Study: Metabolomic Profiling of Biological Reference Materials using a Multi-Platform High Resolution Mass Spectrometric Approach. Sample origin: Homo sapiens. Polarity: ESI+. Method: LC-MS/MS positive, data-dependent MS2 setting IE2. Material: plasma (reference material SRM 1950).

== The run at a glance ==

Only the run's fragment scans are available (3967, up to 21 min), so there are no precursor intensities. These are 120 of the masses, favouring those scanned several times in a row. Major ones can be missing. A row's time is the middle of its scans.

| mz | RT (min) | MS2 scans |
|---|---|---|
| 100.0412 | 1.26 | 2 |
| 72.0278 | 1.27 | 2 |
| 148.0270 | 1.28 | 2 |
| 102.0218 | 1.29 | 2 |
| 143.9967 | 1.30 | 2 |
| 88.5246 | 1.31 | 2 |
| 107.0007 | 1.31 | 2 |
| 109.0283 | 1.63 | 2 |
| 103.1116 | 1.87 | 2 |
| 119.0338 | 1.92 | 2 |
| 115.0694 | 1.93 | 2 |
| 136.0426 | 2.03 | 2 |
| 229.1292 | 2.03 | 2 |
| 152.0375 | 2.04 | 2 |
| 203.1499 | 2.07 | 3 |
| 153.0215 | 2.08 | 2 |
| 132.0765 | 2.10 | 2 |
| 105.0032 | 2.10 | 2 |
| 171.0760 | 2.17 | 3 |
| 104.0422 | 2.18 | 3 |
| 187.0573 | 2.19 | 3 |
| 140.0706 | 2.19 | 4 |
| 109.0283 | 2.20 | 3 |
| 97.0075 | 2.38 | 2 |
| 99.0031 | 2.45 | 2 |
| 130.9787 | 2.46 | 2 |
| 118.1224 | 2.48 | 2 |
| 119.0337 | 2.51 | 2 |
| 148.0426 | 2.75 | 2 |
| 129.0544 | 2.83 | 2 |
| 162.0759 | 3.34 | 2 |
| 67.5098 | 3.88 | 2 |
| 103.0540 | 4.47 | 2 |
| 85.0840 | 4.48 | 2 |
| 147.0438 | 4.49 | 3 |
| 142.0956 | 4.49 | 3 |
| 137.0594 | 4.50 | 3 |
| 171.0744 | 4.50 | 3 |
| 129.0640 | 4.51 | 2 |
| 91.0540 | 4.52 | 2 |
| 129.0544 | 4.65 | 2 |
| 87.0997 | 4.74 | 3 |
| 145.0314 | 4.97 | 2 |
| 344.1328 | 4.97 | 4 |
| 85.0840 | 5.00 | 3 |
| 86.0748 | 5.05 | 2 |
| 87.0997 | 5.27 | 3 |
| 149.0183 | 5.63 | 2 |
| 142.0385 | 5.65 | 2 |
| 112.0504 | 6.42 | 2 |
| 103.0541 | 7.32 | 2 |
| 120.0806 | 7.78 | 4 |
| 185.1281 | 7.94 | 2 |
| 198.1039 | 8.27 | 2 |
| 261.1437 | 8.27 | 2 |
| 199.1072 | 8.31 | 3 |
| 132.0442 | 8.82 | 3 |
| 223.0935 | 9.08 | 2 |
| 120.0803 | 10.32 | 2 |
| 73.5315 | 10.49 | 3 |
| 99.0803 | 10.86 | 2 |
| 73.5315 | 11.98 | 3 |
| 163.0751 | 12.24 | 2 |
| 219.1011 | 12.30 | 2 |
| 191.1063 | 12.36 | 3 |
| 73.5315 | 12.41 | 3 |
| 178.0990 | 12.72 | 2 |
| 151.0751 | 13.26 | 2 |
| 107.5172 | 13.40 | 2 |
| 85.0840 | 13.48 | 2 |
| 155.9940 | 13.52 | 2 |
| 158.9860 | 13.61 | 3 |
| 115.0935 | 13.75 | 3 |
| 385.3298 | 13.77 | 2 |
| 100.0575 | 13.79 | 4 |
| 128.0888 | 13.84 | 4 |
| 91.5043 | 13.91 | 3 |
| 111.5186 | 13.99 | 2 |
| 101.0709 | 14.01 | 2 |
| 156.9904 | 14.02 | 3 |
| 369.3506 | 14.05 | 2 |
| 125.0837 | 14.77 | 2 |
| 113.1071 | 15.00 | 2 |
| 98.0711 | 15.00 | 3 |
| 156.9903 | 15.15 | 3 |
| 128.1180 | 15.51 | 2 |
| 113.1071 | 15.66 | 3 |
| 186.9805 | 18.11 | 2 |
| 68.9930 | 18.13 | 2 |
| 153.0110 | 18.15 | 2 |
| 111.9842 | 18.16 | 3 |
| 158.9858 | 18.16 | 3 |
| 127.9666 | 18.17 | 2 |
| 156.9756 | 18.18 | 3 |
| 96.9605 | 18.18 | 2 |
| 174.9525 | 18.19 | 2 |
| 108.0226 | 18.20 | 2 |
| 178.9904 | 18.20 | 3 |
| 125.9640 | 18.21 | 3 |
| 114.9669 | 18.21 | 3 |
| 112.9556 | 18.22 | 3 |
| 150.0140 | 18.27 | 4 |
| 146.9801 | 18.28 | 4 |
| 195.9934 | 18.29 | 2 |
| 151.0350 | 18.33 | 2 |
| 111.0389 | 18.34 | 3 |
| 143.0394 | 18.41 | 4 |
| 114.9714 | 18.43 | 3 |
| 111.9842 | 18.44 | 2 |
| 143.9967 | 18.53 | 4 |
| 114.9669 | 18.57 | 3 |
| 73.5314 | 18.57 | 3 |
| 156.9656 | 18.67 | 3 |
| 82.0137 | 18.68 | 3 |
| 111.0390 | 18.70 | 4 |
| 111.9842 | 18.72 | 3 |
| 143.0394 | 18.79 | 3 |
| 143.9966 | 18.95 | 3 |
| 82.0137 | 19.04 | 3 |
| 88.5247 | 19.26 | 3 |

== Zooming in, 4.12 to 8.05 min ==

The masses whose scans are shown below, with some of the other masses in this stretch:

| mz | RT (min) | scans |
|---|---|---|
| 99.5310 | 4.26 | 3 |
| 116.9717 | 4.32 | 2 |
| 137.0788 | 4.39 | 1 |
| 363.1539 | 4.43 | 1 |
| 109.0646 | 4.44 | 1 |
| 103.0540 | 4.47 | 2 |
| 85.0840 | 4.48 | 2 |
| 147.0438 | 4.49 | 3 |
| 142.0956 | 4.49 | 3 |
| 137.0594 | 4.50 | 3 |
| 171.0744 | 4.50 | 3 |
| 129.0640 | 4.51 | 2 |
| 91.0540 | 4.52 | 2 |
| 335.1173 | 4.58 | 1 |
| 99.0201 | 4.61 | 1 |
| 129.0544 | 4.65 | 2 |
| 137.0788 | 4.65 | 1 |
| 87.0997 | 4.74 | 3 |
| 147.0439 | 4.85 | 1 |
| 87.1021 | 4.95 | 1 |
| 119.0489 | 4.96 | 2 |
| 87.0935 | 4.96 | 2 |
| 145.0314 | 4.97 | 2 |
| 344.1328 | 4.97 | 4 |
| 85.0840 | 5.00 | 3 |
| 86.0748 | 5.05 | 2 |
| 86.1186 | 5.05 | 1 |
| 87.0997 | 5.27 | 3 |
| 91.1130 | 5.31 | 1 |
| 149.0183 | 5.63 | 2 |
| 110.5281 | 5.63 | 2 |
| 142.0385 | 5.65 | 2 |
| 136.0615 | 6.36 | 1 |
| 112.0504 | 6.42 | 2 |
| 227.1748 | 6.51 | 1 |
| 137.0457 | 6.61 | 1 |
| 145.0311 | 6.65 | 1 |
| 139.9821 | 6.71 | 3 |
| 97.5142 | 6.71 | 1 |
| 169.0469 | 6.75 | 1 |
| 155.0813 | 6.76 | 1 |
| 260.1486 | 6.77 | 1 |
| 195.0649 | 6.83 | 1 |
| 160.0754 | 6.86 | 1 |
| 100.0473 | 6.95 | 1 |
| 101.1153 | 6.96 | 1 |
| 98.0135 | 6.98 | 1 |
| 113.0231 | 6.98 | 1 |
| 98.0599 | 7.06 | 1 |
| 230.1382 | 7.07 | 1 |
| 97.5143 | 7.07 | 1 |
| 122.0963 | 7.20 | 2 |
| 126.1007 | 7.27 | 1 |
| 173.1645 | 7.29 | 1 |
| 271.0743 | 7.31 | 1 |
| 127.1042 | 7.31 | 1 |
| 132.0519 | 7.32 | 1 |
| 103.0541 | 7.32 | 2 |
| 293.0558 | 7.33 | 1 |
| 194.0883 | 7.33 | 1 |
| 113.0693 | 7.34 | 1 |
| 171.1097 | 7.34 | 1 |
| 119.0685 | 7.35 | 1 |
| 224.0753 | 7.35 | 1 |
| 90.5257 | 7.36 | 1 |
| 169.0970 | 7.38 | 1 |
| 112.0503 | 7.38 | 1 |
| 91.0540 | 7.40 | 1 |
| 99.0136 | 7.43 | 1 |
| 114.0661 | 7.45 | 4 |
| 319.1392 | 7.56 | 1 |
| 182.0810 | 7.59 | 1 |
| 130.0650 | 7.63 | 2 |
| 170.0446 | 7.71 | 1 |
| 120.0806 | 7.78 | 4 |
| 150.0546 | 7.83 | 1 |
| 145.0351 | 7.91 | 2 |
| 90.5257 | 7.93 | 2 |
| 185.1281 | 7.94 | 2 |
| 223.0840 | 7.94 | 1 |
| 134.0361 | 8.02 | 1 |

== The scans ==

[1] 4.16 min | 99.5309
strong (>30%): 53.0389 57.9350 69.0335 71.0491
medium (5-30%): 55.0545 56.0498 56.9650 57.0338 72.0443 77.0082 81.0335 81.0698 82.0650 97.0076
Formula: undetermined. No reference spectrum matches.

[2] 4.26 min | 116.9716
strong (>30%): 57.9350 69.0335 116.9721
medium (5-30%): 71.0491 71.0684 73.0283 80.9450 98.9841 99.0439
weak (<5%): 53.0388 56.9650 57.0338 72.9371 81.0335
Likely inorganic or metal-containing ion. This scan alone may not settle the call.

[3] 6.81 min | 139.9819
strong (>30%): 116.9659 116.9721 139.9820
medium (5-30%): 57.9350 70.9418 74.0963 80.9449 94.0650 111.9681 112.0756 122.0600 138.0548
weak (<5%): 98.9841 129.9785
Likely inorganic or metal-containing ion.

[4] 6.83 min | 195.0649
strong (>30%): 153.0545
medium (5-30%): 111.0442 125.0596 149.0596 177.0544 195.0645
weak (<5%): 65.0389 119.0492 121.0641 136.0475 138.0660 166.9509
[M+H]+ of C10H10O4; a weak lead is Vanillin acetate, COc1cc(C=O)ccc1OC(C)=O or something close to it.
Possible structures for C10H10O4 [M+H]+ (probability):
- Vanillin acetate, COc1cc(C=O)ccc1OC(C)=O (0.33)
- (5-formyl-2-methoxyphenyl) acetate, COc1ccc(C=O)cc1OC(C)=O (0.07)
- other (0.60)
Assigned peaks:
- 111.0442 C6H7O2+
- 125.0596 C7H9O2+
- 149.0596 C9H9O2+
- 153.0545 C8H9O3+
- 177.0544 C10H9O3+
- 195.0645 precursor

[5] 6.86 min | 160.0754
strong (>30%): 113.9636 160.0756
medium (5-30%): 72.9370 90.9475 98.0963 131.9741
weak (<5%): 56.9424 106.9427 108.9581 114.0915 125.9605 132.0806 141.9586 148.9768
Ion formula C10H10NO+; adduct and structure open. This scan alone may not settle the call.

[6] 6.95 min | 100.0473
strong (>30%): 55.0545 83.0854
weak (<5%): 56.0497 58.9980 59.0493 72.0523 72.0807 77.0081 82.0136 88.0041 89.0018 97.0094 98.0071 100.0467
Formula: undetermined. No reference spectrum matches.

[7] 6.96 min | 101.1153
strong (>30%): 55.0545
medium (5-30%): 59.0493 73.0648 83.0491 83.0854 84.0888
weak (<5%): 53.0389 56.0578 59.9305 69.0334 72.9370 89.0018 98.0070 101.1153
Ion formula C6H14N+; adduct and structure open. The selected precursor is its M+1 isotope peak.

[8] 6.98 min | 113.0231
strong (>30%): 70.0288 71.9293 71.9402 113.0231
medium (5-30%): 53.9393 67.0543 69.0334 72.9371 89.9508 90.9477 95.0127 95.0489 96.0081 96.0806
Ion C5H5O3+, likely [M+H]+ of C5H4O3; structure open.

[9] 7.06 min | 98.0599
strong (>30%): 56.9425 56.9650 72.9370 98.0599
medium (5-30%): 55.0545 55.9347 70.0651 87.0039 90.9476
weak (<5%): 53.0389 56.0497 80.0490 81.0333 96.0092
Ion formula C5H8NO+; adduct and structure open. Some main peaks are unassigned, so the spectrum may be mixed.

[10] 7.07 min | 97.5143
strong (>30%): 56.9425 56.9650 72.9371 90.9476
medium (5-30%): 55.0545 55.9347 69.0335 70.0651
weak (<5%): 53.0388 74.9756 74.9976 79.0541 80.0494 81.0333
Formula: undetermined. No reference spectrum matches.

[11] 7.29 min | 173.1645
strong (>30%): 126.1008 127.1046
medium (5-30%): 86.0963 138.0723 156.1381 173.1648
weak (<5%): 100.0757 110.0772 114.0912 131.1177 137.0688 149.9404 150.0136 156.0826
Ion formula probably C9H21N2O+. Some main peaks are unassigned, so the spectrum may be mixed.

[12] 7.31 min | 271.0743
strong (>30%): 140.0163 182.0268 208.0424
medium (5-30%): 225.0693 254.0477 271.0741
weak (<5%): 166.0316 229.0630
Tentatively 3-(Cystein-S-yl)paracetamol, CC(=O)Nc1ccc(O)c(SCC(N)C(=O)O)c1 (C11H14N2O4S, [M+H]+).
Possible structures for C11H14N2O4S [M+H]+ (probability):
- 3-(Cystein-S-yl)paracetamol, CC(=O)Nc1ccc(O)c(SCC(N)C(=O)O)c1 (0.64)
- other (0.36)
Assigned peaks:
- 140.0163 C6H6NOS+
- 166.0316 C8H8NOS+
- 182.0268 C8H8NO2S+
- 208.0424 C10H10NO2S+
- 225.0693 C10H13N2O2S+
- 254.0477 C11H12NO4S+
- 271.0741 precursor

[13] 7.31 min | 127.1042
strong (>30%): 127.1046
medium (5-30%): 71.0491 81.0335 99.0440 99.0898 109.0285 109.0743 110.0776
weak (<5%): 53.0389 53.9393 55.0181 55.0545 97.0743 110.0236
Neutral losses: NH3 to 110.0776. Formula: undetermined. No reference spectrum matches.

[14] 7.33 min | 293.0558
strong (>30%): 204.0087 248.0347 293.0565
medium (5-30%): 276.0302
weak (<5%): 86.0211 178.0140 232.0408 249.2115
Appears at about the same time as scan 12, and the two masses fit one molecule, C11H14N2O4S, as [M+H]+ there and [M+Na]+ here. Likely 3-(Cystein-S-yl)paracetamol, CC(=O)Nc1ccc(O)c(SCC(N)C(=O)O)c1 (C11H14N2O4S, [M+Na]+).
Possible structures for C11H14N2O4S [M+Na]+ (probability):
- 3-(Cystein-S-yl)paracetamol, CC(=O)Nc1ccc(O)c(SCC(N)C(=O)O)c1 (0.75)
- other (0.25)
Assigned peaks:
- 204.0087 C8H7NNaO2S+
- 248.0347 C10H11NNaO3S+
- 276.0302 C11H11NNaO4S+
- 293.0565 precursor

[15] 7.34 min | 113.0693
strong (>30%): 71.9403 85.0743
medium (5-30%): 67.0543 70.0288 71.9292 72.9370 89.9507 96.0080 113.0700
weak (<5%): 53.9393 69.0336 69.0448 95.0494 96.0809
Neutral losses: CO to 85.0743. Small ions: 70.0288 C3H4NO+, 67.0543 C5H7+. Formula: undetermined. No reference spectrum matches.

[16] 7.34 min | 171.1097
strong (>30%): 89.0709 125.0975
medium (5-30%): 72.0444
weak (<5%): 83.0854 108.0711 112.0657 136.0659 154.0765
Small ions: 89.0709 C3H9N2O+. Formula: undetermined. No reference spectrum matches.

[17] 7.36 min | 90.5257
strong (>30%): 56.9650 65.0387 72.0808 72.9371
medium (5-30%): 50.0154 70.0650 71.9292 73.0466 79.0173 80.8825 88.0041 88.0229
Formula: undetermined. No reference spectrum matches.

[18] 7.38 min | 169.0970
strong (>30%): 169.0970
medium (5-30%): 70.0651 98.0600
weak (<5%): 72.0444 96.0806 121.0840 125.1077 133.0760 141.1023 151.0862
Likely Cyclo(-Ala-Pro), CC1N=C(O)C2CCCN2C1=O (C8H12N2O2, [M+H]+).
Possible structures for C8H12N2O2 [M+H]+ (probability):
- Cyclo(-Ala-Pro), CC1N=C(O)C2CCCN2C1=O (0.71)
- other (0.29)
Assigned peaks:
- 70.0651 C4H8N+ pyrrolinium (proline/pyrrolidine immonium)
- 72.0444 C3H6NO+
- 98.0600 C5H8NO+
- 141.1023 C7H13N2O+
- 151.0862 C8H11N2O+
- 169.0970 precursor

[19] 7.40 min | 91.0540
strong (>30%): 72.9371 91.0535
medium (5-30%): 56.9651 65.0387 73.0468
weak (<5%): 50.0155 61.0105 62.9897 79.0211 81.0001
Ion formula probably C7H7+.

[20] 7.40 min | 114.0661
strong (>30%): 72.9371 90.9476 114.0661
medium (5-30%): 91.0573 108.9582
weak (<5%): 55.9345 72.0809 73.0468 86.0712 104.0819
Ion formula probably C4H8N3O+. This spectrum alone may not be enough to confirm it. Some main peaks are unassigned, so the spectrum may be mixed.

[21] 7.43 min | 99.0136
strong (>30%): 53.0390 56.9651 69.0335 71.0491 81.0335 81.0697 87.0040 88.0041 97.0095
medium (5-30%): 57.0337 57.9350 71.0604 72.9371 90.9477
Small ions: 53.0390 C4H5+. Formula: undetermined. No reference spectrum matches.

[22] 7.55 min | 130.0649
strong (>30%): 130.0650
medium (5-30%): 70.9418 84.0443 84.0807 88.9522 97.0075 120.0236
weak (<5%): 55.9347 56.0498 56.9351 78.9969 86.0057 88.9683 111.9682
Ion formula probably C9H8N+.

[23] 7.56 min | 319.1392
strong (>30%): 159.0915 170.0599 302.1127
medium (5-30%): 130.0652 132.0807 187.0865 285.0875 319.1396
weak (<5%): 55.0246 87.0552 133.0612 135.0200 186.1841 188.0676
Likely Trp-Asn, NC(=O)CC(NC(=O)C(N)Cc1c[nH]c2ccccc12)C(=O)O or a close isomer (C15H18N4O4, [M+H]+).
Assigned peaks:
- 87.0552 C3H7N2O+
- 130.0652 C9H8N+
- 132.0807 C9H10N+
- 133.0612 C4H9N2O3+
- 159.0915 C10H11N2+
- 170.0599 C11H8NO+
- 187.0865 C11H11N2O+
- 302.1127 C15H16N3O4+
- 319.1396 precursor

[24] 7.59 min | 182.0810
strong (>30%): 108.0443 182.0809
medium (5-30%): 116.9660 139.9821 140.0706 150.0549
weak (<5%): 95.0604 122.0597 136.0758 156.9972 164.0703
Tentatively N-(4-hydroxy-3-methoxyphenyl)acetamide, COc1cc(NC(C)=O)ccc1O (C9H11NO3, [M+H]+).
Possible structures for C9H11NO3 [M+H]+ (probability):
- N-(4-hydroxy-3-methoxyphenyl)acetamide, COc1cc(NC(C)=O)ccc1O (0.51)
- N-(3-hydroxy-4-methoxyphenyl)acetamide, COc1ccc(NC(C)=O)cc1O (0.09)
- other (0.40)
Assigned peaks:
- 108.0443 C6H6NO+
- 140.0706 C7H10NO2+
- 150.0549 C8H8NO2+
- 182.0809 precursor

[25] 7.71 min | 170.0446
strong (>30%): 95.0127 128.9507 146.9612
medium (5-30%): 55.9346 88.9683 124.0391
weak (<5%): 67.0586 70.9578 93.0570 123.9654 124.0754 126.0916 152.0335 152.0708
Ion formula C7H8NO4+; adduct and structure open. Some main peaks are unassigned, so the spectrum may be mixed.

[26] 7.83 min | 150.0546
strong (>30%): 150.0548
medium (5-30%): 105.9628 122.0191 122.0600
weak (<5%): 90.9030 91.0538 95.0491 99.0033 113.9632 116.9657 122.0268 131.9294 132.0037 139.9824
Ion formula C8H8NO2+; adduct and structure open.

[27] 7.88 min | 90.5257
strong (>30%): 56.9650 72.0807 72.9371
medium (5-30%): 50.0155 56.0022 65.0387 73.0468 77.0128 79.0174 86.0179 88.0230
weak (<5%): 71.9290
Formula: undetermined. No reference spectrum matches.

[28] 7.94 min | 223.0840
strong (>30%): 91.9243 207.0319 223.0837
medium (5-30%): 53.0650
Ion formula probably C9H16KN2O2+. This ion alone may not settle the call.

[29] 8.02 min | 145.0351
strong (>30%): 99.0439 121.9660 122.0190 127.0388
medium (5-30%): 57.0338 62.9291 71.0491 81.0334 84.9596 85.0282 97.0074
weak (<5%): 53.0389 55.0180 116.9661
Small ions: 99.0439 C5H7O2+, 85.0282 C4H5O2+, 71.0491 C4H7O+. Formula: undetermined. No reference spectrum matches.

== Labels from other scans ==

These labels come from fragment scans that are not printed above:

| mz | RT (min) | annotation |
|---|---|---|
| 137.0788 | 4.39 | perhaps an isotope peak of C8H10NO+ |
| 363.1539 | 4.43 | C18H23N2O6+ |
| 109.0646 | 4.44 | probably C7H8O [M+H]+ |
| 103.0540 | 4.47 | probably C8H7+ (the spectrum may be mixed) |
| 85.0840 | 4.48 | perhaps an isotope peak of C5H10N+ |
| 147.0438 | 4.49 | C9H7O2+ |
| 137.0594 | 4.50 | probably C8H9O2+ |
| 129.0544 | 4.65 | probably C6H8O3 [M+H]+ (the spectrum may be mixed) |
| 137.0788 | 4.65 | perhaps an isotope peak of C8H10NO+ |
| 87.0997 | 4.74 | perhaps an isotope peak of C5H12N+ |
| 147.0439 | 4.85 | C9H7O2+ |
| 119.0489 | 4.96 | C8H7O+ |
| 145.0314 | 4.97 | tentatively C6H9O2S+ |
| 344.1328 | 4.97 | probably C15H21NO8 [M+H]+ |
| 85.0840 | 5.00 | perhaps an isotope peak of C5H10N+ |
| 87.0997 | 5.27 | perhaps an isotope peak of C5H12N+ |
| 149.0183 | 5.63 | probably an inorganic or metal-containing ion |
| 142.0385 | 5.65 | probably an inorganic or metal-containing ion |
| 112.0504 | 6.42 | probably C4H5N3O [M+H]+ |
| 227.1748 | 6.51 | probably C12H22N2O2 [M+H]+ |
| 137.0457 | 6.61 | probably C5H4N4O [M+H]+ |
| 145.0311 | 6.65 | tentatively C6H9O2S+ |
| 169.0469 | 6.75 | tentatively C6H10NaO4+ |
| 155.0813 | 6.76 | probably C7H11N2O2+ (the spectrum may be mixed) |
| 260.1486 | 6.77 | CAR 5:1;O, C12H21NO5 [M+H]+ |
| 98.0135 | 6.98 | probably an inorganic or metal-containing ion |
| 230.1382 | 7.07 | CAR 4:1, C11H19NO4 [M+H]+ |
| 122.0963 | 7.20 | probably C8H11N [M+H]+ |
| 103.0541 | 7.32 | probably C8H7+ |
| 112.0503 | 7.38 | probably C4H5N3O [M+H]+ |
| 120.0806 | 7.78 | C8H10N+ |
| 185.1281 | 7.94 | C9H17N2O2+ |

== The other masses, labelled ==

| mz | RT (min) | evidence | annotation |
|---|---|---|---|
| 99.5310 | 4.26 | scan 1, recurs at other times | unknown (perhaps background, or a peak's tail) |
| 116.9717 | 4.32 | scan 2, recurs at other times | probably an inorganic or metal-containing ion (perhaps background, or a peak's tail) |
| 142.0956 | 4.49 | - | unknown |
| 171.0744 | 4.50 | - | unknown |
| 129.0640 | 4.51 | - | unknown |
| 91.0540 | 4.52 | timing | probably [M+H-H2O]+ of the molecule that gives 109.0646 (C7H8O) |
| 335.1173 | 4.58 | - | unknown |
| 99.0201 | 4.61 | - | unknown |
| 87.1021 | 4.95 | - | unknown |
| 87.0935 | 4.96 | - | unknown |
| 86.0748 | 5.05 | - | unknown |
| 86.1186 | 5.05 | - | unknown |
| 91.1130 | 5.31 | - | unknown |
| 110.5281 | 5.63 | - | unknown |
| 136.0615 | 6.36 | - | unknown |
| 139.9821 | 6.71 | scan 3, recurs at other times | probably an inorganic or metal-containing ion (perhaps background, or a peak's tail) |
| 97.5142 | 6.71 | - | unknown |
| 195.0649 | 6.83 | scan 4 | tentatively Vanillin acetate or an isomer, C10H10O4 [M+H]+ |
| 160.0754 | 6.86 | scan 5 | probably C10H10NO+ |
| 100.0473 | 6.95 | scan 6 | unknown |
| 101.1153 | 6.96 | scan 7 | perhaps an isotope peak of C6H14N+ |
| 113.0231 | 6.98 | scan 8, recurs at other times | probably C5H4O3 [M+H]+ (perhaps background, or a peak's tail) |
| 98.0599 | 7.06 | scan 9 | probably C5H8NO+ (the spectrum may be mixed) |
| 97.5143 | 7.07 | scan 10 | unknown |
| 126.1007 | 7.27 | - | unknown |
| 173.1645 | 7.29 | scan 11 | tentatively C9H21N2O+ (the spectrum may be mixed) |
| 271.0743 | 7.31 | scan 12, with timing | probably [M+H]+ of the molecule that gives 293.0558 (likely 3-(Cystein-S-yl)paracetamol) |
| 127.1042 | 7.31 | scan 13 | unknown |
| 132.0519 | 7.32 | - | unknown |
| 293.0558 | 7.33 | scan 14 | likely 3-(Cystein-S-yl)paracetamol, C11H14N2O4S [M+Na]+ |
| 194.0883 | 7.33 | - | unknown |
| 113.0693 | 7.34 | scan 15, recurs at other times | unknown (perhaps background, or a peak's tail) |
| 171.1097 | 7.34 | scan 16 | unknown |
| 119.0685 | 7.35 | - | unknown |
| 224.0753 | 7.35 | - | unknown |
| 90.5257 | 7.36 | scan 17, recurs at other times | unknown (perhaps background, or a peak's tail) |
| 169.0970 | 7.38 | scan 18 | likely Cyclo(-Ala-Pro), C8H12N2O2 [M+H]+ |
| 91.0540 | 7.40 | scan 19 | tentatively C7H7+ |
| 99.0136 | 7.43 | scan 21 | unknown |
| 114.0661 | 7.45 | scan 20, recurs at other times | tentatively C4H8N3O+ (the spectrum may be mixed) (perhaps background, or a peak's tail) |
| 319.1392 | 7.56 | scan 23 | likely Trp-Asn or an isomer, C15H18N4O4 [M+H]+ |
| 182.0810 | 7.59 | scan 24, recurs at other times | tentatively N-(4-hydroxy-3-methoxyphenyl)acetamide, C9H11NO3 [M+H]+ (perhaps background, or a peak's tail) |
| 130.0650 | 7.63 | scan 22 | tentatively C9H8N+ |
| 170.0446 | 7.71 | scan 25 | probably C7H8NO4+ (the spectrum may be mixed) |
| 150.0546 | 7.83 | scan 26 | probably C8H8NO2+ |
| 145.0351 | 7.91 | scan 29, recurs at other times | unknown (perhaps background, or a peak's tail) |
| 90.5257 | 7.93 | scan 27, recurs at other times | unknown (perhaps background, or a peak's tail) |
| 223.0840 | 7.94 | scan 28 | tentatively C9H16KN2O2+ |
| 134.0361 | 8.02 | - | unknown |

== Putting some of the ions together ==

- At 4.44 min, 2 masses probably come from one molecule, C7H8O: 109.0646 [M+H]+ and 91.0540 [M+H-H2O]+.
- At 7.33 min, 2 masses probably come from one molecule, likely 3-(Cystein-S-yl)paracetamol (C11H14N2O4S): 293.0558 [M+Na]+ and 271.0743 [M+H]+.